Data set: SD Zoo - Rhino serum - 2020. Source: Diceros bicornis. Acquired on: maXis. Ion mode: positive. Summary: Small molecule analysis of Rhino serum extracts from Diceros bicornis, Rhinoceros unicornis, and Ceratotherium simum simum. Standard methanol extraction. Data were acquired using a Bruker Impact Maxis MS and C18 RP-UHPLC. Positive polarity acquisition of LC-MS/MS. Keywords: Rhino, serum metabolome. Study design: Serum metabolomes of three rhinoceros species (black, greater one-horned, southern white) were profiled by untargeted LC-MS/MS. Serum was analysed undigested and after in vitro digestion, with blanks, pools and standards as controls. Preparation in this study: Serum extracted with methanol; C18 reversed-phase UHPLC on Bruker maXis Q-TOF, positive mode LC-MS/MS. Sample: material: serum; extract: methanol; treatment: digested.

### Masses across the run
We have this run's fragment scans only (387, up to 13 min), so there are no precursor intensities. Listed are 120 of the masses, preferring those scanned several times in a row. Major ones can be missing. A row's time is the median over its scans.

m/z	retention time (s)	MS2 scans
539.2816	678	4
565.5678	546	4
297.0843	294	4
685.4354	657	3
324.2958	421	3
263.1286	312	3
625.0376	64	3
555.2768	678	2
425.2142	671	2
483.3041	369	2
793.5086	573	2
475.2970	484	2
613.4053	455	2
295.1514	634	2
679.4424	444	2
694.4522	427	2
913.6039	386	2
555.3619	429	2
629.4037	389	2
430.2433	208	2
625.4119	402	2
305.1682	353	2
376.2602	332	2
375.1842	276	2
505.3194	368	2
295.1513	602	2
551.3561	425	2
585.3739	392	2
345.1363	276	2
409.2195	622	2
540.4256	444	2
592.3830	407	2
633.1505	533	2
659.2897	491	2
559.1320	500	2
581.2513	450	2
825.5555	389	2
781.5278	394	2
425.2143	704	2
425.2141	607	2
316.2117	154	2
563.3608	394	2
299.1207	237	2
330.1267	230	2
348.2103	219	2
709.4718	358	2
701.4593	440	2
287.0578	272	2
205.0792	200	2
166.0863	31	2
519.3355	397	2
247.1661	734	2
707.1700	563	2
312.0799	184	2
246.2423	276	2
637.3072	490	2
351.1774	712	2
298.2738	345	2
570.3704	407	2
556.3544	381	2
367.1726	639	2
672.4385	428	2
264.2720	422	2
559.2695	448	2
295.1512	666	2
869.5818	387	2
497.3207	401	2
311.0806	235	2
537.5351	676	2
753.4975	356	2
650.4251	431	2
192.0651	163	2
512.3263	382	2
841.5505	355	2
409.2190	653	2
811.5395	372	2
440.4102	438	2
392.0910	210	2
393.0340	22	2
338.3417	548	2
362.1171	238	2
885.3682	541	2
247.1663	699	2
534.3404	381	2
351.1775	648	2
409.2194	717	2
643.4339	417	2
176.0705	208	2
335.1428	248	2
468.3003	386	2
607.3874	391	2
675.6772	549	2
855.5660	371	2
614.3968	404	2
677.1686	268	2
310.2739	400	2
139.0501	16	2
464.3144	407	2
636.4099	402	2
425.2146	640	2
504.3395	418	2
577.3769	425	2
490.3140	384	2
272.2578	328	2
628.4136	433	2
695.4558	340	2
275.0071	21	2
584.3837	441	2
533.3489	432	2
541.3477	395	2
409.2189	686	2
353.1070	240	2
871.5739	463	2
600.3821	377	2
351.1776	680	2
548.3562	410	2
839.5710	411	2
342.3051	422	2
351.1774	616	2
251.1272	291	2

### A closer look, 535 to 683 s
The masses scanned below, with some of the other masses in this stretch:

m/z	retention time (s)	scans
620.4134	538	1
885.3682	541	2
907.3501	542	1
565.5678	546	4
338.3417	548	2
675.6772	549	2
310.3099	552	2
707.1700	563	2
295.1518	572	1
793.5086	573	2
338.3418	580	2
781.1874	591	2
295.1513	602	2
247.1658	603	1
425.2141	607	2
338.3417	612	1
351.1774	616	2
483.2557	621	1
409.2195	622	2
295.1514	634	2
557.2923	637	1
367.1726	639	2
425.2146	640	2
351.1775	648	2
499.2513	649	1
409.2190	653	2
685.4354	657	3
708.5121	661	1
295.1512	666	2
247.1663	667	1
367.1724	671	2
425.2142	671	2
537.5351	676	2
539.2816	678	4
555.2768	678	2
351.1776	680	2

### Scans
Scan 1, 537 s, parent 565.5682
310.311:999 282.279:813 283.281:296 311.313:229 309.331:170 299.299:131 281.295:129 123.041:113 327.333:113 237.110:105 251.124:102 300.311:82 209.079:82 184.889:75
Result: [M+H]+ of C36H72N2O2; probably N-[2-(hexadecanoylamino)ethyl]octadecanamide, CCCCCCCCCCCCCCCCCC(=O)NCCNC(=O)CCCCCCCCCCCCCCC or a near isomer. (p = 0.74). Class: Fatty Acyls. A better scan would help confirm this.
Peaks: 281.295 C18H37N2+; 282.279 C18H36NO+; 310.311 C20H40NO+

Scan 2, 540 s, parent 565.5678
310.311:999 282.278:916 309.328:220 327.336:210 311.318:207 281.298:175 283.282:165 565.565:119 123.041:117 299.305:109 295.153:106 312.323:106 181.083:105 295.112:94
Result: [M+H]+ of C36H72N2O2; probably N-[2-(hexadecanoylamino)ethyl]octadecanamide, CCCCCCCCCCCCCCCCCC(=O)NCCNC(=O)CCCCCCCCCCCCCCC or a near isomer. (p = 0.74). Class: Fatty Acyls. A better scan would help confirm this.
Peaks: 282.278 C18H36NO+; 299.305 C18H39N2O+; 309.328 C20H41N2+; 310.311 C20H40NO+; 327.336 C20H43N2O+; 565.565 precursor

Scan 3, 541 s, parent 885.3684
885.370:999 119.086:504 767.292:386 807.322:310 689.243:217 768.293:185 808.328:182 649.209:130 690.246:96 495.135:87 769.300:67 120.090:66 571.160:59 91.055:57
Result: [M+H]+ of C53H58O8P2; best candidate, uncertain: CC(C)(c1ccccc1)c1ccc(OP2(=O)OCC3(CO2)COP(=O)(Oc2ccc(C(C)(C)c4ccccc4)cc2C(C)(C)c2ccccc2)OC3)c(C(C)(C)c2ccccc2)c1. (p = 0.55).
Ranked candidates for C53H58O8P2 [M+H]+: 55% CC(C)(c1ccccc1)c1ccc(OP2(=O)OCC3(CO2)COP(=O)(Oc2ccc(C(C)(C)c4ccccc4)cc2C(C)(C)c2ccccc2)OC3)c(C(C)(C)c2ccccc2)c1; 45% other
Peaks: 91.055 C7H7+; 119.086 C9H11+; 571.160 C36H29O3P2+; 769.300 C51H47O3P2+; 807.322 C47H53O8P2+; 808.328 C47H54O8P2+•; 885.370 precursor

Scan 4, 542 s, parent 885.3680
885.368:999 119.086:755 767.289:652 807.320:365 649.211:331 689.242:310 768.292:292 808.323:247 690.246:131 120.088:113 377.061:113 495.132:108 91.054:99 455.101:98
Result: [M+H]+ of C53H58O8P2; best candidate, uncertain: CC(C)(c1ccccc1)c1ccc(OP2(=O)OCC3(CO2)COP(=O)(Oc2ccc(C(C)(C)c4ccccc4)cc2C(C)(C)c2ccccc2)OC3)c(C(C)(C)c2ccccc2)c1. (p = 0.55).
Ranked candidates for C53H58O8P2 [M+H]+: 55% CC(C)(c1ccccc1)c1ccc(OP2(=O)OCC3(CO2)COP(=O)(Oc2ccc(C(C)(C)c4ccccc4)cc2C(C)(C)c2ccccc2)OC3)c(C(C)(C)c2ccccc2)c1; 45% other
Peaks: 91.054 C7H7+; 119.086 C9H11+; 495.132 C23H29O8P2+; 807.320 C47H53O8P2+; 885.368 precursor

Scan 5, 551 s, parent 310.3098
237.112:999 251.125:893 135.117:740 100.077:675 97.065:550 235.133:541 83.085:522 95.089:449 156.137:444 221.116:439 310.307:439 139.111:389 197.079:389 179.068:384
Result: Tentative composition C20H40NO+. A better scan would help confirm this. Some main peaks are unassigned, so the spectrum may be mixed.

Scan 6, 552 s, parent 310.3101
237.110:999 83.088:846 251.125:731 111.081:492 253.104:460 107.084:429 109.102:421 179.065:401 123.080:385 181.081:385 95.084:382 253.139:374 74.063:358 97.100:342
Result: Tentative composition C20H40NO+. Possibly formed in the source. Some main peaks are unassigned, so the spectrum may be mixed.

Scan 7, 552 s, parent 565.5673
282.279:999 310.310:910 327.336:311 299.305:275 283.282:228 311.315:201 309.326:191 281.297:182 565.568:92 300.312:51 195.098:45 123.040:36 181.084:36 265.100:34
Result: [M+H]+ of C36H72N2O2; probably N-[2-(hexadecanoylamino)ethyl]octadecanamide, CCCCCCCCCCCCCCCCCC(=O)NCCNC(=O)CCCCCCCCCCCCCCC or a near isomer. (p = 0.73). Class: Fatty Acyls.
Peaks: 282.279 C18H36NO+; 299.305 C18H39N2O+; 309.326 C20H41N2+; 310.310 C20H40NO+; 327.336 C20H43N2O+; 565.568 precursor

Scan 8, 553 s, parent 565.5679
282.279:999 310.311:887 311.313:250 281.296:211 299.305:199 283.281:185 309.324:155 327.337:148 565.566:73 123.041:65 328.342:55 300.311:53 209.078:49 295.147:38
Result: [M+H]+ of C36H72N2O2; probably N-[2-(hexadecanoylamino)ethyl]octadecanamide, CCCCCCCCCCCCCCCCCC(=O)NCCNC(=O)CCCCCCCCCCCCCCC or a near isomer. (p = 0.72).
Peaks: 281.296 C18H37N2+; 282.279 C18H36NO+; 299.305 C18H39N2O+; 310.311 C20H40NO+; 327.337 C20H43N2O+; 565.566 precursor

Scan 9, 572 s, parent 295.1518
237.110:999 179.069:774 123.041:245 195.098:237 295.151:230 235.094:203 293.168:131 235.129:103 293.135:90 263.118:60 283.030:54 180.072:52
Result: Tentative composition C14H24NaO5+. (p = 0.80).
Ranked candidates for C14H24O5 [M+Na]+: 16% 1,2-bis[(4S)-2,2-dimethyl-1,3-dioxolan-4-yl]but-3-en-2-ol, C=CC(O)(CC1COC(C)(C)O1)C1COC(C)(C)O1; 84% other
Peaks: 123.041 C5H8NaO2+; 179.069 C8H12NaO3+; 195.098 C9H16NaO3+; 235.094 C11H16NaO4+; 237.110 C11H18NaO4+; 295.151 precursor

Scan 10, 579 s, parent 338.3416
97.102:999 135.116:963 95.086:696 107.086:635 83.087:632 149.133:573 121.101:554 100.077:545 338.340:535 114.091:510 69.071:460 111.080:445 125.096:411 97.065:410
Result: Ion formula C22H44NO+; adduct and structure open. (p = 1.00). Class: Fatty Acyls.
Peaks: 95.086 C7H11+; 97.065 C6H9O+; 100.077 C5H10NO+; 107.086 C8H11+; 111.080 C7H11O+; 114.091 C6H12NO+; 121.101 C9H13+; 125.096 C8H13O+; 135.116 C10H15+; 149.133 C11H17+; 338.340 precursor

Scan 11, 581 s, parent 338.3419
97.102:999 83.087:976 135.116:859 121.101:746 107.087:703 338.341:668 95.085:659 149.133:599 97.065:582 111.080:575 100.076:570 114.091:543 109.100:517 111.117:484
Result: Likely formula C22H43NO ([M+H]+, ion C22H44NO+). (p = 0.95). Class: Fatty Acyls.
Peaks: 95.085 C7H11+; 97.065 C6H9O+; 97.102 C7H13+; 100.076 C5H10NO+; 109.100 C8H13+; 111.080 C7H11O+; 111.117 C8H15+; 114.091 C6H12NO+; 121.101 C9H13+; 135.116 C10H15+; 149.133 C11H17+; 338.341 precursor

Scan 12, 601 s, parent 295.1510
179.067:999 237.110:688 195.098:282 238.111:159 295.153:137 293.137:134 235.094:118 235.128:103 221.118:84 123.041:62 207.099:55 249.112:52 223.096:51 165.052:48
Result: Tentative composition C14H24NaO5+. (p = 0.80).
Ranked candidates for C14H24O5 [M+Na]+: 16% 1,2-bis[(4S)-2,2-dimethyl-1,3-dioxolan-4-yl]but-3-en-2-ol, C=CC(O)(CC1COC(C)(C)O1)C1COC(C)(C)O1; 84% other
Peaks: 123.041 C5H8NaO2+; 165.052 C7H10NaO3+; 179.067 C8H12NaO3+; 195.098 C9H16NaO3+; 207.099 C10H16NaO3+; 221.118 C13H17O3+; 235.094 C11H16NaO4+; 237.110 C11H18NaO4+; 295.153 precursor

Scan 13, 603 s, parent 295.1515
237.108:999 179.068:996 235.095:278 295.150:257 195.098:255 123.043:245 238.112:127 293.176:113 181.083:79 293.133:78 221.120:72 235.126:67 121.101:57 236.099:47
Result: Tentative composition C14H24NaO5+. The call may need more than this one scan. (p = 0.64).
Ranked candidates for C14H24O5 [M+Na]+: 17% CC(=O)OC1CC(C(C)(C)O)C(OC(C)=O)CC1C; 3% CC(=O)OCC(C)C1OCC(OC(C)=O)C(C)C1C; 3% CCC1(C(C)C)OC(OC(C)=O)C(OC(C)=O)C1C; 77% other
Peaks: 121.101 C9H13+; 123.043 C5H8NaO2+; 179.068 C8H12NaO3+; 181.083 C8H14NaO3+; 235.095 C11H16NaO4+; 295.150 precursor

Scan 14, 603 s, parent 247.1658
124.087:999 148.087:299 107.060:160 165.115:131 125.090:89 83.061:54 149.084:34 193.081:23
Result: Tentative composition C12H19N6+. (p = 0.74).
Peaks: 83.061 C4H7N2+; 107.060 C6H7N2+; 124.087 C6H10N3+; 148.087 C8H10N3+

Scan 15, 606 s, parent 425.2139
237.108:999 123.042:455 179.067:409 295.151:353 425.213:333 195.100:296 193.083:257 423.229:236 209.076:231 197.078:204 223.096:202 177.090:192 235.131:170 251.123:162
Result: Likely formula C20H34O8 ([M+Na]+, ion C20H34NaO8+). (p = 0.89).
Peaks: 123.042 C5H8NaO2+; 177.090 C11H13O2+; 179.067 C8H12NaO3+; 193.083 C9H14NaO3+; 197.078 C8H14NaO4+; 223.096 C12H15O4+; 235.131 C12H20NaO3+; 237.108 C11H18NaO4+; 295.151 C14H24NaO5+; 425.213 precursor

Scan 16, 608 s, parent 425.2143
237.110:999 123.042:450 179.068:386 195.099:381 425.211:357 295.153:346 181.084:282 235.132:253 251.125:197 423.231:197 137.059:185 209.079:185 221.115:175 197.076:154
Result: Likely formula C20H34O8 ([M+Na]+, ion C20H34NaO8+). (p = 0.89).
Peaks: 123.042 C5H8NaO2+; 137.059 C8H9O2+; 179.068 C8H12NaO3+; 181.084 C8H14NaO3+; 195.099 C9H16NaO3+; 209.079 C9H14NaO4+; 221.115 C11H18NaO3+; 237.110 C11H18NaO4+; 251.125 C12H20NaO4+; 425.211 precursor

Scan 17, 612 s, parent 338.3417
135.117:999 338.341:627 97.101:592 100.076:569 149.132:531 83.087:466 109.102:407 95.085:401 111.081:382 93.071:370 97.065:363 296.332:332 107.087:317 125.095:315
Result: Likely formula C22H43NO ([M+H]+, ion C22H44NO+). (p = 0.97). Class: Fatty Acyls.
Peaks: 93.071 C7H9+; 95.085 C7H11+; 97.065 C6H9O+; 97.101 C7H13+; 100.076 C5H10NO+; 109.102 C8H13+; 111.081 C7H11O+; 135.117 C10H15+; 149.132 C11H17+; 296.332 C20H42N+; 338.341 precursor

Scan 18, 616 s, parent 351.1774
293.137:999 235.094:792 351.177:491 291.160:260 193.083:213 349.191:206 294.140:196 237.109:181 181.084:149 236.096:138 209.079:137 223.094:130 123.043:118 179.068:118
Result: Likely formula C17H28O6 ([M+Na]+, ion C17H28NaO6+). (p = 0.82).
Peaks: 123.043 C7H7O2+; 179.068 C8H12NaO3+; 181.084 C8H14NaO3+; 193.083 C9H14NaO3+; 209.079 C9H14NaO4+; 223.094 C10H16NaO4+; 235.094 C11H16NaO4+; 237.109 C11H18NaO4+; 291.160 C17H23O4+; 293.137 C14H22NaO5+; 351.177 precursor

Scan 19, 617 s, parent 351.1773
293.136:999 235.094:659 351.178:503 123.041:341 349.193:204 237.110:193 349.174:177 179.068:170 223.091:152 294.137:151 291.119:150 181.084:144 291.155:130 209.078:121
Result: Likely formula C17H28O6 ([M+Na]+, ion C17H28NaO6+). (p = 0.83).
Peaks: 123.041 C5H8NaO2+; 179.068 C8H12NaO3+; 181.084 C8H14NaO3+; 209.078 C9H14NaO4+; 235.094 C11H16NaO4+; 237.110 C11H18NaO4+; 291.119 C14H20NaO5+; 291.155 C15H24NaO4+; 293.136 C14H22NaO5+; 351.178 precursor

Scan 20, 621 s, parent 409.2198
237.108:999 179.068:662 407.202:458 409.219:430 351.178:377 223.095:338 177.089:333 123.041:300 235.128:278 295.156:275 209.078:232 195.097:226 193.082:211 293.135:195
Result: Unassigned.

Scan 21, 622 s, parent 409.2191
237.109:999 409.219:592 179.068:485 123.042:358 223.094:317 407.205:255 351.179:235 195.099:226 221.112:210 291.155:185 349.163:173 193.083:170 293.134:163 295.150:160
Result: Tentative composition C20H34NaO7+. The call may need more than this one scan. (p = 0.60).
Peaks: 123.042 C5H8NaO2+; 179.068 C8H12NaO3+; 193.083 C9H14NaO3+; 195.099 C9H16NaO3+; 223.094 C10H16NaO4+; 237.109 C11H18NaO4+; 293.134 C14H22NaO5+; 349.163 C17H26NaO6+; 409.219 precursor

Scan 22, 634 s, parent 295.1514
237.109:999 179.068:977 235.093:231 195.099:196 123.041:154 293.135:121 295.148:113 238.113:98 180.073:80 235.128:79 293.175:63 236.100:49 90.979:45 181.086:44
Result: Tentative composition C14H24NaO5+. (p = 0.80).
Ranked candidates for C14H24O5 [M+Na]+: 16% 1,2-bis[(4S)-2,2-dimethyl-1,3-dioxolan-4-yl]but-3-en-2-ol, C=CC(O)(CC1COC(C)(C)O1)C1COC(C)(C)O1; 84% other
Peaks: 90.979 C3NaO2+; 123.041 C5H8NaO2+; 179.068 C8H12NaO3+; 181.086 C10H13O3+; 195.099 C9H16NaO3+; 235.093 C11H16NaO4+; 237.109 C11H18NaO4+

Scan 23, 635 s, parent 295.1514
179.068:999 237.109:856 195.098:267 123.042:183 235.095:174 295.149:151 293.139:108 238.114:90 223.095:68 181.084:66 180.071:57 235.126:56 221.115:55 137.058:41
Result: Tentative composition C14H24NaO5+. (p = 0.80).
Ranked candidates for C14H24O5 [M+Na]+: 16% 1,2-bis[(4S)-2,2-dimethyl-1,3-dioxolan-4-yl]but-3-en-2-ol, C=CC(O)(CC1COC(C)(C)O1)C1COC(C)(C)O1; 84% other
Peaks: 123.042 C5H8NaO2+; 137.058 C6H10NaO2+; 179.068 C8H12NaO3+; 181.084 C8H14NaO3+; 195.098 C9H16NaO3+; 221.115 C11H18NaO3+; 223.095 C10H16NaO4+; 235.095 C11H16NaO4+; 237.109 C11H18NaO4+; 295.149 precursor

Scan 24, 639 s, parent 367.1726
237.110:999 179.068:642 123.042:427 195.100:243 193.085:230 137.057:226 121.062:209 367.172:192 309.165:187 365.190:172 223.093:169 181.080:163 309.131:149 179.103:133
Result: Tentative composition C17H28NaO7+. The call may need more than this one scan. (p = 0.68).
Peaks: 121.062 C6H10NaO+; 123.042 C5H8NaO2+; 137.057 C6H10NaO2+; 179.068 C8H12NaO3+; 193.085 C9H14NaO3+; 195.100 C9H16NaO3+; 223.093 C10H16NaO4+; 237.110 C11H18NaO4+; 309.131 C14H22NaO6+; 367.172 precursor

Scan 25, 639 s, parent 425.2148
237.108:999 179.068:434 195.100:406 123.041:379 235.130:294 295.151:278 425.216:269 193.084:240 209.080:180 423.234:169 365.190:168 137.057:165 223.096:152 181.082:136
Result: Likely formula C20H34O8 ([M+Na]+, ion C20H34NaO8+). (p = 0.90).
Peaks: 123.041 C5H8NaO2+; 137.057 C6H10NaO2+; 179.068 C8H12NaO3+; 193.084 C9H14NaO3+; 195.100 C9H16NaO3+; 209.080 C9H14NaO4+; 223.096 C12H15O4+; 235.130 C12H20NaO3+; 295.151 C14H24NaO5+; 425.216 precursor

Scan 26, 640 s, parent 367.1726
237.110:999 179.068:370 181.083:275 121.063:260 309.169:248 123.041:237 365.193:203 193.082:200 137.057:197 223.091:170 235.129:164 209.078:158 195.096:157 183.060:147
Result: Tentative composition C17H28NaO7+. The call may need more than this one scan. (p = 0.67).
Peaks: 121.063 C6H10NaO+; 123.041 C5H8NaO2+; 137.057 C6H10NaO2+; 179.068 C8H12NaO3+; 181.083 C8H14NaO3+; 193.082 C9H14NaO3+; 209.078 C9H14NaO4+; 235.129 C12H20NaO3+; 237.110 C11H18NaO4+

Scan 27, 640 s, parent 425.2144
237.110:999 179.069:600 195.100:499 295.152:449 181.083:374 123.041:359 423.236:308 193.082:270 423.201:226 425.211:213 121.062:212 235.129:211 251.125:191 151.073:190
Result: Likely formula C20H34O8 ([M+Na]+, ion C20H34NaO8+). (p = 0.90).
Peaks: 121.062 C6H10NaO+; 123.041 C5H8NaO2+; 151.073 C7H12NaO2+; 179.069 C8H12NaO3+; 181.083 C8H14NaO3+; 195.100 C9H16NaO3+; 237.110 C11H18NaO4+; 251.125 C12H20NaO4+; 295.152 C14H24NaO5+; 425.211 precursor

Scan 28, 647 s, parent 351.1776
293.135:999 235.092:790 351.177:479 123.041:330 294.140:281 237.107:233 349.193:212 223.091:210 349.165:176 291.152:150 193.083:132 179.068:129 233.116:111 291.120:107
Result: Tentative composition C17H28NaO6+. A better scan would help confirm this.

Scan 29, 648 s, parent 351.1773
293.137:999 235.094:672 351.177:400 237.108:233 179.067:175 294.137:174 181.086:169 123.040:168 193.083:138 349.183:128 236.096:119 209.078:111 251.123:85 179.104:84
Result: Likely formula C17H28O6 ([M+Na]+, ion C17H28NaO6+). (p = 0.82).
Peaks: 179.067 C8H12NaO3+; 179.104 C9H16NaO2+; 181.086 C10H13O3+; 193.083 C9H14NaO3+; 209.078 C9H14NaO4+; 235.094 C11H16NaO4+; 293.137 C14H22NaO5+; 351.177 precursor

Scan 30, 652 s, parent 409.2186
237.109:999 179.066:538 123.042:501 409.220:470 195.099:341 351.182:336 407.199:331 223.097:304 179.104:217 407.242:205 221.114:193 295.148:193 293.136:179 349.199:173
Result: Likely formula C20H34O7 ([M+Na]+, ion C20H34NaO7+). A better scan would help confirm this. (p = 0.82).
Peaks: 123.042 C5H8NaO2+; 179.104 C9H16NaO2+; 195.099 C9H16NaO3+; 221.114 C11H18NaO3+; 223.097 C12H15O4+; 237.109 C11H18NaO4+; 293.136 C14H22NaO5+; 349.199 C18H30NaO5+; 409.220 precursor

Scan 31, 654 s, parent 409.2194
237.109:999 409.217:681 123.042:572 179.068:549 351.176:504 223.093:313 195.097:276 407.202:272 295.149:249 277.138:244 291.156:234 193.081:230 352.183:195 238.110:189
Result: Likely formula C20H34O7 ([M+Na]+, ion C20H34NaO7+). A better scan would help confirm this. (p = 0.82).
Peaks: 123.042 C5H8NaO2+; 179.068 C8H12NaO3+; 223.093 C10H16NaO4+; 237.109 C11H18NaO4+; 291.156 C15H24NaO4+; 351.176 C17H28NaO6+; 409.217 precursor

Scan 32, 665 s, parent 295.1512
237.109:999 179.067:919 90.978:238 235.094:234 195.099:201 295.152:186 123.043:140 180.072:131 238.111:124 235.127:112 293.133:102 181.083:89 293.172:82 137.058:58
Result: Tentative composition C14H24NaO5+. (p = 0.80).
Ranked candidates for C14H24O5 [M+Na]+: 16% 1,2-bis[(4S)-2,2-dimethyl-1,3-dioxolan-4-yl]but-3-en-2-ol, C=CC(O)(CC1COC(C)(C)O1)C1COC(C)(C)O1; 84% other
Peaks: 137.058 C6H10NaO2+; 179.067 C8H12NaO3+; 181.083 C8H14NaO3+; 195.099 C9H16NaO3+; 235.094 C11H16NaO4+; 237.109 C11H18NaO4+; 295.152 precursor

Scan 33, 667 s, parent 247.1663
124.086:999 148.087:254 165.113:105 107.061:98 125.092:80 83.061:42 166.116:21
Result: Tentative composition C12H19N6+. (p = 0.74).
Peaks: 83.061 C4H7N2+; 107.061 C6H7N2+; 124.086 C6H10N3+; 148.087 C8H10N3+; 165.113 C8H13N4+

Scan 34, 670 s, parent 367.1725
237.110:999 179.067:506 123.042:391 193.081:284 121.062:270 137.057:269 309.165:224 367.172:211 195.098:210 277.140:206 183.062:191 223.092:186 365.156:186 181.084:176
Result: Likely formula C17H28O7 ([M+Na]+, ion C17H28NaO7+). A better scan would help confirm this. (p = 0.79).
Peaks: 121.062 C6H10NaO+; 123.042 C5H8NaO2+; 137.057 C6H10NaO2+; 181.084 C8H14NaO3+; 183.062 C7H12NaO4+; 237.110 C11H18NaO4+; 277.140 C14H22NaO4+; 367.172 precursor

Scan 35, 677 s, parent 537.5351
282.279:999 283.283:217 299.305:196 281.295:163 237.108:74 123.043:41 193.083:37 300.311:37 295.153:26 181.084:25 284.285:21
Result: Likely formula C34H68N2O2 ([M+H]+, ion C34H69N2O2+). A better scan would help confirm this. (p = 0.74).
Ranked candidates for C34H68N2O2 [M+H]+: 25% N-[2-(hexadecanoylamino)ethyl]hexadecanamide, CCCCCCCCCCCCCCCC(=O)NCCNC(=O)CCCCCCCCCCCCCCC; 4% 2-hexyl-N-[2-(2-hexyldecanoylamino)ethyl]decanamide, CCCCCCCCC(CCCCCC)C(=O)NCCNC(=O)C(CCCCCC)CCCCCCCC; 71% other
Peaks: 281.295 C18H37N2+; 282.279 C18H36NO+; 299.305 C18H39N2O+

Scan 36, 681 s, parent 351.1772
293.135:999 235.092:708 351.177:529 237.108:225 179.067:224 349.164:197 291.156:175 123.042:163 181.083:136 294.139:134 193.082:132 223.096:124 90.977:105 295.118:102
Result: Tentative composition C17H28NaO6+. A better scan would help confirm this.

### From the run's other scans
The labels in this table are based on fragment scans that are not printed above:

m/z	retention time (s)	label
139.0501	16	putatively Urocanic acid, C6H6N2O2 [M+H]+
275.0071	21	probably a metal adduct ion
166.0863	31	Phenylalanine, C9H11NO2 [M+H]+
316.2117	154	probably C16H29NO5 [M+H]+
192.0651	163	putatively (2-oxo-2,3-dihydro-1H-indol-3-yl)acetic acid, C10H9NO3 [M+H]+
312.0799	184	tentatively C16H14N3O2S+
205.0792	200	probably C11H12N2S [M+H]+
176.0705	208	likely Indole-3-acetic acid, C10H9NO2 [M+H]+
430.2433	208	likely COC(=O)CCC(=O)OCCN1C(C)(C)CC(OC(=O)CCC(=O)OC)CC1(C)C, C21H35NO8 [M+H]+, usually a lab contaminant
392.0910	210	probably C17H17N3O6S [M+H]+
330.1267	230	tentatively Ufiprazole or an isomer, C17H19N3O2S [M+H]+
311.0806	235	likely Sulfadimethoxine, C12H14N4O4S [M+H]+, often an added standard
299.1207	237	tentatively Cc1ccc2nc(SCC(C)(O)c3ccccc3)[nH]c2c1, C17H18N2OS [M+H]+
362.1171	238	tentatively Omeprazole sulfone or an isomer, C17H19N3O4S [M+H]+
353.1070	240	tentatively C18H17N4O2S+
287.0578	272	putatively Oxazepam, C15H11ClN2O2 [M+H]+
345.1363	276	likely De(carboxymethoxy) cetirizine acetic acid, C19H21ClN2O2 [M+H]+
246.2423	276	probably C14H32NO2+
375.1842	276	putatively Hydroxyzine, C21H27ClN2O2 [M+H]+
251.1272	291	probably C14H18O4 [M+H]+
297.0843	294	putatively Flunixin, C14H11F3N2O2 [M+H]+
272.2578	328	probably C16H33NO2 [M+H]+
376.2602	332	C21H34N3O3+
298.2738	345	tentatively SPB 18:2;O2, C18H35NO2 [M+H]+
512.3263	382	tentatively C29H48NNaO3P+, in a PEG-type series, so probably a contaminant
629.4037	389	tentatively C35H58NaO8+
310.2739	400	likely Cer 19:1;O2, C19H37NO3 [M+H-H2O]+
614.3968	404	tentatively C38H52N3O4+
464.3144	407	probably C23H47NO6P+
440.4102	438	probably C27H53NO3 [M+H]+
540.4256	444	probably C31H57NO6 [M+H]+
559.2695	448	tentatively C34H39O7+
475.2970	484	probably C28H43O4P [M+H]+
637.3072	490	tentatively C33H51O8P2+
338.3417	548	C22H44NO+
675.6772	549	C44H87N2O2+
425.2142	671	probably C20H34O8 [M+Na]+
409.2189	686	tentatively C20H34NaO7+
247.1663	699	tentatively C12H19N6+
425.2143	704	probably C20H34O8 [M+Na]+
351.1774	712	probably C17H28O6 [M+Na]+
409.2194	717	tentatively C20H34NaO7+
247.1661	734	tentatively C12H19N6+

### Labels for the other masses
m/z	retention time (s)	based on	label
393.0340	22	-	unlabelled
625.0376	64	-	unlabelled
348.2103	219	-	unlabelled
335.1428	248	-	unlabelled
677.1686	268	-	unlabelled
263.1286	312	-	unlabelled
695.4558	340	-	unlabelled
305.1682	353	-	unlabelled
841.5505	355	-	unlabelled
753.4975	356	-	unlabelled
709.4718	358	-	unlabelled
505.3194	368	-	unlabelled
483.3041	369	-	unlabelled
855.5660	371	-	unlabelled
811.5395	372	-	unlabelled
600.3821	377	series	probably a PEG-type polymer or detergent, in a series 44.026 Da apart in neutral mass
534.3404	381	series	probably a PEG-type polymer or detergent, in a series 44.026 Da apart in neutral mass
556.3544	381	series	probably a PEG-type polymer or detergent, in a series 44.026 Da apart in neutral mass
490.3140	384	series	probably a PEG-type polymer or detergent, in a series 44.026 Da apart in neutral mass
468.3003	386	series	probably a PEG-type polymer or detergent, in a series 44.026 Da apart in neutral mass
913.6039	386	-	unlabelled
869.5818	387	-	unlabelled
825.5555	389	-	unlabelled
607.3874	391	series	probably a PEG-type polymer or detergent, in a series 44.026 Da apart in neutral mass
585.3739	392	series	probably a PEG-type polymer or detergent, in a series 44.026 Da apart in neutral mass
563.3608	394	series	probably a PEG-type polymer or detergent, in a series 44.026 Da apart in neutral mass
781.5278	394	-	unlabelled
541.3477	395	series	probably a PEG-type polymer or detergent, in a series 44.026 Da apart in neutral mass
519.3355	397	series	probably a PEG-type polymer or detergent, in a series 44.026 Da apart in neutral mass
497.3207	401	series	probably a PEG-type polymer or detergent, in a series 44.026 Da apart in neutral mass
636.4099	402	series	probably a PEG-type polymer or detergent, in a series 44.026 Da apart in neutral mass
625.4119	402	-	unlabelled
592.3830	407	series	probably a PEG-type polymer or detergent, in a series 44.026 Da apart in neutral mass
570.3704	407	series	probably a PEG-type polymer or detergent, in a series 44.026 Da apart in neutral mass
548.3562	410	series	probably a PEG-type polymer or detergent, in a series 44.026 Da apart in neutral mass
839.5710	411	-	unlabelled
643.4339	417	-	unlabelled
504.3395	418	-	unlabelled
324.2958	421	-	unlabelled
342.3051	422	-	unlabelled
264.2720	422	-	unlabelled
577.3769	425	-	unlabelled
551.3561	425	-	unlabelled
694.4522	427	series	probably a PEG-type polymer or detergent, in a series 44.026 Da apart in neutral mass
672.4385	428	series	probably a PEG-type polymer or detergent, in a series 44.026 Da apart in neutral mass
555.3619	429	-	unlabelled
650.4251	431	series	probably a PEG-type polymer or detergent, in a series 44.026 Da apart in neutral mass
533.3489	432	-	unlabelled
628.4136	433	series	probably a PEG-type polymer or detergent, in a series 44.026 Da apart in neutral mass
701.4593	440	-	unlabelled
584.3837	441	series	probably a PEG-type polymer or detergent, in a series 44.026 Da apart in neutral mass
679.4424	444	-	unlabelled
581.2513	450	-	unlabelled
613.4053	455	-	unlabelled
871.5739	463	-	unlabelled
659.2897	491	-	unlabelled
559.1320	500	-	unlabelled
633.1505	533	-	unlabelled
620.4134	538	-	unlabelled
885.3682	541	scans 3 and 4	tentatively CC(C)(c1ccccc1)c1ccc(OP2(=O)OCC3(CO2)COP(=O)(Oc2ccc(C(C)(C)c4ccccc4)cc2C(C)(C)c2ccccc2)OC3)c(C(C)(C)c2ccccc2)c1, C53H58O8P2 [M+H]+, usually a lab contaminant
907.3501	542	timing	probably [M+Na]+ of the molecule that gives 885.3682 (C53H58O8P2), usually a lab contaminant
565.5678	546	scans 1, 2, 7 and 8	likely N-[2-(hexadecanoylamino)ethyl]octadecanamide or an isomer, C36H72N2O2 [M+H]+, usually a lab contaminant
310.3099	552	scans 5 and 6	tentatively C20H40NO+ (the spectrum may be mixed)
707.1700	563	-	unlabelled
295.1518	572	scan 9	tentatively C14H24NaO5+
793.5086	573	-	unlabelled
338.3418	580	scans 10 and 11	probably C22H43NO [M+H]+
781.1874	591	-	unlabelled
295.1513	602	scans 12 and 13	tentatively C14H24NaO5+
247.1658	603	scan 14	tentatively C12H19N6+
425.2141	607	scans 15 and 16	probably C20H34O8 [M+Na]+
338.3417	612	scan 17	probably C22H43NO [M+H]+
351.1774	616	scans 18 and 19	probably C17H28O6 [M+Na]+
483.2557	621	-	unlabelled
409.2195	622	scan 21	tentatively C20H34NaO7+
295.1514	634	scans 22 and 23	tentatively C14H24NaO5+
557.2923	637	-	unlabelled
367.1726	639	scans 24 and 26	tentatively C17H28NaO7+
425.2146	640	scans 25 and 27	probably C20H34O8 [M+Na]+
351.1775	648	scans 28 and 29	probably C17H28O6 [M+Na]+
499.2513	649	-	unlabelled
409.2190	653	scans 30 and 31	probably C20H34O7 [M+Na]+
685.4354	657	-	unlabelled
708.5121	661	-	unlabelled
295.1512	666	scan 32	tentatively C14H24NaO5+
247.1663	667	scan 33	tentatively C12H19N6+
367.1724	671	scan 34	probably C17H28O7 [M+Na]+
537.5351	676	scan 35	probably C34H68N2O2 [M+H]+
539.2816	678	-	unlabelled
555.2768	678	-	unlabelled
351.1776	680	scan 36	tentatively C17H28NaO6+

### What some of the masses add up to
- At 541 s, 2 masses probably come from one molecule, tentatively CC(C)(c1ccccc1)c1ccc(OP2(=O)OCC3(CO2)COP(=O)(Oc2ccc(C(C)(C)c4ccccc4)cc2C(C)(C)c2ccccc2)OC3)c(C(C)(C)c2ccccc2)c1 (C53H58O8P2), usually a lab contaminant: 885.3682 [M+H]+ and 907.3501 [M+Na]+.